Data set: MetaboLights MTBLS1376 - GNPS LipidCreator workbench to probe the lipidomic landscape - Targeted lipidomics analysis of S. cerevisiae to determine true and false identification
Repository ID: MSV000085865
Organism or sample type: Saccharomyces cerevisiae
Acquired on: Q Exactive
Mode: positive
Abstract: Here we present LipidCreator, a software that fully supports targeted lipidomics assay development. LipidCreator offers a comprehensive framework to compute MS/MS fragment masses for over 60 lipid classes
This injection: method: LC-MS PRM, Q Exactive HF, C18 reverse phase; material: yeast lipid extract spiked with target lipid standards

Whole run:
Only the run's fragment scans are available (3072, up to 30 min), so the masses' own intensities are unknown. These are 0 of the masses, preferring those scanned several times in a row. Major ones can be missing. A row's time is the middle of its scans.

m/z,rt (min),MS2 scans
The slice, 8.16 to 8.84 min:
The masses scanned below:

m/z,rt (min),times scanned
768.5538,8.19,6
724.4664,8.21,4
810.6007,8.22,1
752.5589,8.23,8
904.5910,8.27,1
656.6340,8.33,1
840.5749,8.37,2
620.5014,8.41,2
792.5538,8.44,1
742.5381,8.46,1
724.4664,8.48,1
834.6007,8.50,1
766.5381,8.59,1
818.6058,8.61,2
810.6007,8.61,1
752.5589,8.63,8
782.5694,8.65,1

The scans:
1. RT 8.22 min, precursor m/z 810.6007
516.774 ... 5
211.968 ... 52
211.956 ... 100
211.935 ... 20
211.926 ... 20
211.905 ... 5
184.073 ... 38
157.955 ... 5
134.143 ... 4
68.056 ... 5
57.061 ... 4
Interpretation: Composition C46H85NO8P+; not identified further. A better scan would help confirm this. Much of the strong signal is not assigned to this ion.

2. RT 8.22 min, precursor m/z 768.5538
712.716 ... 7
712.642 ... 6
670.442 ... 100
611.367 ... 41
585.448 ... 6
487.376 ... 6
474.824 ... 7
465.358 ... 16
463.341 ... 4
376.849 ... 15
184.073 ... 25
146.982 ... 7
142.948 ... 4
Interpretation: Ion formula probably C43H79NO8P+.

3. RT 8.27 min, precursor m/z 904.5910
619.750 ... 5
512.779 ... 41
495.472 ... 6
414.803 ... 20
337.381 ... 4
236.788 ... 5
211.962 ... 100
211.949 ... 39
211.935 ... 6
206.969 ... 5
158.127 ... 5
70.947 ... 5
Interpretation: Ion formula probably C47H87NO13P+. Much of the strong signal is not assigned to this ion.

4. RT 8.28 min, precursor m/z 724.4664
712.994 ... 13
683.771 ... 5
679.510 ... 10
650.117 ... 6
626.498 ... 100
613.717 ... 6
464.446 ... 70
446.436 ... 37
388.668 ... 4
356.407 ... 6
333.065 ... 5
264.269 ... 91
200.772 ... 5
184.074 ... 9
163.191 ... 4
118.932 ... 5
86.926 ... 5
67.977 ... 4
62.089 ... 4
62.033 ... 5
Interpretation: Likely the lipid SHexCer 30:1;O2 (C36H69NO11S, [M+H]+). (p = 0.74).
Fragment ions:
  626.498 = C36H68NO7+
  464.446 = C30H58NO2+
  446.436 = C30H56NO+
  333.065 = C13H17O8S+
  264.269 = C18H34N+

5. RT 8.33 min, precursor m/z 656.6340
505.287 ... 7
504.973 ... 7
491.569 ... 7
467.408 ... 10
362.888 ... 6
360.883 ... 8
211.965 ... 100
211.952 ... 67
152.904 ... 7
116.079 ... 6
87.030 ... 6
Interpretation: Likely inorganic or metal-containing ion. (p = 0.65)

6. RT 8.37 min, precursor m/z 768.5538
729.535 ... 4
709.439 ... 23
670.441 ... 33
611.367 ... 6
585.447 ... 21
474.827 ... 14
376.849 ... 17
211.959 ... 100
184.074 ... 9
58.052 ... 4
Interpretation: Ion formula probably C43H79NO8P+. A better scan would help confirm this.

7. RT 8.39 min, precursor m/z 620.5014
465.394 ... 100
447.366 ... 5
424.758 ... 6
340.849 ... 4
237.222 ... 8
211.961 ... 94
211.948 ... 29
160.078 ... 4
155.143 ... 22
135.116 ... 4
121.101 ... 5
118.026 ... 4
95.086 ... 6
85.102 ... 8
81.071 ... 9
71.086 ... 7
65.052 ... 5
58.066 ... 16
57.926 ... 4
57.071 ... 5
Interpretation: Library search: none. Formula: undetermined. By mass alone: 155.143 C10H19O+, 121.101 C9H13+, 95.086 C7H11+, 85.102 C6H13+.

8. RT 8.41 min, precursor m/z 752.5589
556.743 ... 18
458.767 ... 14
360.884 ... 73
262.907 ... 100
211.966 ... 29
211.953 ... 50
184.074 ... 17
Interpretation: Ion formula probably C43H79NO7P+. A better scan would help confirm this. Much of the strong signal is not assigned to this ion.

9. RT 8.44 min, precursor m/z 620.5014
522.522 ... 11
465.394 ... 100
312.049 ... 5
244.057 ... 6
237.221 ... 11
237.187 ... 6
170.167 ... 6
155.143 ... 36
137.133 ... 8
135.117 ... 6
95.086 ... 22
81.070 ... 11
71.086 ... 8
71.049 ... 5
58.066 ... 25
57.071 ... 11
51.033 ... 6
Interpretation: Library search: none. Tentative formulas, best first: C34H71NO6P+ 0.61. Top candidate: [M+H]+ of C34H70NO6P. If C34H71NO6P+: assigned ions: 237.221 C16H29O+, 155.143 C10H19O+, 137.133 C10H17+, 135.117 C10H15+, 95.086 C7H11+, 81.070 C6H9+, 71.086 C5H11+, 71.049 C4H7O+, 58.066 C3H8N+, 57.071 C4H9+.

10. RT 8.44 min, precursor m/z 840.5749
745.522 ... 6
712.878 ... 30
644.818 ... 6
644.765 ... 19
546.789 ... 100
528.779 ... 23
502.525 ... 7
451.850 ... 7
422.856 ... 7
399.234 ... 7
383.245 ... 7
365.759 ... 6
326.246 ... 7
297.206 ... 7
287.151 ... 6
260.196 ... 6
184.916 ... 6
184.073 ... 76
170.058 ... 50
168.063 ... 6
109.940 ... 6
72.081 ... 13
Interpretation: Ion formula probably C46H83NO10P+. Much of the strong signal is not assigned to this ion.

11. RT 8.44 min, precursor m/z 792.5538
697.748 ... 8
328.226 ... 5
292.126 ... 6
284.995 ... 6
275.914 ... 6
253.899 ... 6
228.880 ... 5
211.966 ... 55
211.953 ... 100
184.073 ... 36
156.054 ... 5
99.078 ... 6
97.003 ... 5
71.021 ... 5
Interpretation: Ion formula probably C45H79NO8P+. Much of the strong signal is not assigned to this ion.

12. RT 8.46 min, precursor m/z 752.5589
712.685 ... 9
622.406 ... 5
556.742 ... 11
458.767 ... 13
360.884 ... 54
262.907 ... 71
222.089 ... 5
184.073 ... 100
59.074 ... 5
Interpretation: Ion formula probably C43H79NO7P+. Much of the strong signal is not assigned to this ion.

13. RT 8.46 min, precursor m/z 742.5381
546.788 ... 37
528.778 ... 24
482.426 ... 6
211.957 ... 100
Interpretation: Ion formula probably C41H77NO8P+. A better scan would help confirm this.

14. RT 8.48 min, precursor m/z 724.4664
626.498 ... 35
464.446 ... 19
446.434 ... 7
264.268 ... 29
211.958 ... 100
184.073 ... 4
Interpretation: Composition C36H70NO11S+; not identified further. A better scan would help confirm this. Much of the strong signal is not assigned to this ion.

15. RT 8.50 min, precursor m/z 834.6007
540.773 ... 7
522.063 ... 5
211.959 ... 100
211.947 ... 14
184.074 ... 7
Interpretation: Tentatively the lipid PC 40:6 (C48H84NO8P, [M+H]+). A better scan would help confirm this. (p = 0.70)

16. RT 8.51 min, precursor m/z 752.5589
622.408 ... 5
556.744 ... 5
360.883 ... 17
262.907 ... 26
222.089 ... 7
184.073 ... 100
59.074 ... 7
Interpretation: Ion formula probably C43H79NO7P+. (p = 0.79).
Fragment ions:
  222.089 = C8H17NO4P+

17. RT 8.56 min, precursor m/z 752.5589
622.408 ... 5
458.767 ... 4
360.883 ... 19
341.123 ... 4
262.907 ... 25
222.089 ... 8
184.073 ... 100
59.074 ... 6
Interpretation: Ion formula probably C43H79NO7P+. (p = 0.79).
Fragment ions:
  222.089 = C8H17NO4P+

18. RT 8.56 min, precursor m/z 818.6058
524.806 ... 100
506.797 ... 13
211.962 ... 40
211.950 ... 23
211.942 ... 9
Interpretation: Ion formula probably C48H85NO7P+. This spectrum alone may not be enough to confirm it. Much of the strong signal is not assigned to this ion.

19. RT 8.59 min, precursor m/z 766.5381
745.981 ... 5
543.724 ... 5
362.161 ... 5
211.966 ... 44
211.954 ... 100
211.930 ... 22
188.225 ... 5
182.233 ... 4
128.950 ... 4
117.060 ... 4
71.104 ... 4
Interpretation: Ion formula probably C43H77NO8P+. Much of the strong signal is not assigned to this ion.

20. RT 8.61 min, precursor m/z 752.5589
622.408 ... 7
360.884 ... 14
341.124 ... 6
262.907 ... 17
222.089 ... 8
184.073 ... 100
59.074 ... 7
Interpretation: Ion formula probably C43H79NO7P+. (p = 0.79).
Fragment ions:
  222.089 = C8H17NO4P+

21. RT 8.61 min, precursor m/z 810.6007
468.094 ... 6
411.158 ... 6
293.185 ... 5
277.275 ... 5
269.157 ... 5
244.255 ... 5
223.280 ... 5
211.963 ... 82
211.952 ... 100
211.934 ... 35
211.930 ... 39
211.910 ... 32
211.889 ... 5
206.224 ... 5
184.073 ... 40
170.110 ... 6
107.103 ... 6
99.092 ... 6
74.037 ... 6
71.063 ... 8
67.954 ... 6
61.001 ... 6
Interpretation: Composition C46H85NO8P+; not identified further. A better scan would help confirm this. Much of the strong signal is not assigned to this ion.

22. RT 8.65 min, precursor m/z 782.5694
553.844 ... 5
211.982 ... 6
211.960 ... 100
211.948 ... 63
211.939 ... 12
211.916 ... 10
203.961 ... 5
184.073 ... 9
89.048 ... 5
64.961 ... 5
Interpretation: Likely formula C44H80NO8P ([M+H]+, ion C44H81NO8P+). (p = 0.75) Likely class: Glycerophospholipids.

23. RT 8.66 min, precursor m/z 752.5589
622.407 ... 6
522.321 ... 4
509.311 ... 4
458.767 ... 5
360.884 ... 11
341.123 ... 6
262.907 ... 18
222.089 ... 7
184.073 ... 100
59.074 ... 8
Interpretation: Ion formula probably C43H79NO7P+. (p = 0.79).
Fragment ions:
  222.089 = C8H17NO4P+

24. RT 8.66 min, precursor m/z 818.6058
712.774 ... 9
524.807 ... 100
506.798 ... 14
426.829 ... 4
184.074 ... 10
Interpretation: Ion formula probably C48H85NO7P+. This spectrum alone may not be enough to confirm it. Much of the strong signal is not assigned to this ion.

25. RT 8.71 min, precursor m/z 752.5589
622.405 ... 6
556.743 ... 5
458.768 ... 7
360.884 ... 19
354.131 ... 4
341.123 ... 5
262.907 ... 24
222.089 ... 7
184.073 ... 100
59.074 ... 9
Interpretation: Ion formula probably C43H79NO7P+. (p = 0.79).
Fragment ions:
  222.089 = C8H17NO4P+

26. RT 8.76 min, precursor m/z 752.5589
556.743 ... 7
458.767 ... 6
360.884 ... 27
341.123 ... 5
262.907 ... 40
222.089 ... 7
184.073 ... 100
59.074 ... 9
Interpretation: Ion formula probably C43H79NO7P+. (p = 0.79).
Fragment ions:
  222.089 = C8H17NO4P+

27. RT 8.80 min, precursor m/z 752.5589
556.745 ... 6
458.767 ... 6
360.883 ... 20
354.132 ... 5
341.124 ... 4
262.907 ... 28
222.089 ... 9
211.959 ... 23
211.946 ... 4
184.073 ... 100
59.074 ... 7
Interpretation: Ion formula probably C43H79NO7P+. (p = 0.79).
Fragment ions:
  222.089 = C8H17NO4P+

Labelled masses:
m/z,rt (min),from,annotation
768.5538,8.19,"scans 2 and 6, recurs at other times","tentatively C43H79NO8P+ (perhaps background, or a peak's tail)"
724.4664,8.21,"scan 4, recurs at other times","likely SHexCer 30:1;O2, C36H69NO11S [M+H]+ (perhaps background, or a peak's tail)"
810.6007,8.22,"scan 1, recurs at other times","probably C46H85NO8P+ (the spectrum may be mixed) (perhaps background, or a peak's tail)"
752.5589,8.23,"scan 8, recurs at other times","tentatively C43H79NO7P+ (the spectrum may be mixed) (perhaps background, or a peak's tail)"
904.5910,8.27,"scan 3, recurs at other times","tentatively C47H87NO13P+ (the spectrum may be mixed) (perhaps background, or a peak's tail)"
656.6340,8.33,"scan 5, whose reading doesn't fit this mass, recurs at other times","unknown (perhaps background, or a peak's tail)"
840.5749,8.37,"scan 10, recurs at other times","tentatively C46H83NO10P+ (the spectrum may be mixed) (perhaps background, or a peak's tail)"
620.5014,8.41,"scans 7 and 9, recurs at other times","unknown (perhaps background, or a peak's tail)"
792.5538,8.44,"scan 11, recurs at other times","tentatively C45H79NO8P+ (the spectrum may be mixed) (perhaps background, or a peak's tail)"
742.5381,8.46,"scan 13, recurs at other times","tentatively C41H77NO8P+ (perhaps background, or a peak's tail)"
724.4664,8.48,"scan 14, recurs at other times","probably C36H70NO11S+ (the spectrum may be mixed) (perhaps background, or a peak's tail)"
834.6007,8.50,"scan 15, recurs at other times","tentatively PC 40:6, C48H84NO8P [M+H]+ (perhaps background, or a peak's tail)"
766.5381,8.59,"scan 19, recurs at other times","tentatively C43H77NO8P+ (the spectrum may be mixed) (perhaps background, or a peak's tail)"
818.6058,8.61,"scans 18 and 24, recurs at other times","tentatively C48H85NO7P+ (the spectrum may be mixed) (perhaps background, or a peak's tail)"
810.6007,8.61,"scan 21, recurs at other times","probably C46H85NO8P+ (the spectrum may be mixed) (perhaps background, or a peak's tail)"
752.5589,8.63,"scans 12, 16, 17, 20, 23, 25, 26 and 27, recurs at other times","tentatively C43H79NO7P+ (the spectrum may be mixed) (perhaps background, or a peak's tail)"
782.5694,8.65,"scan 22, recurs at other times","probably C44H80NO8P [M+H]+ (perhaps background, or a peak's tail)"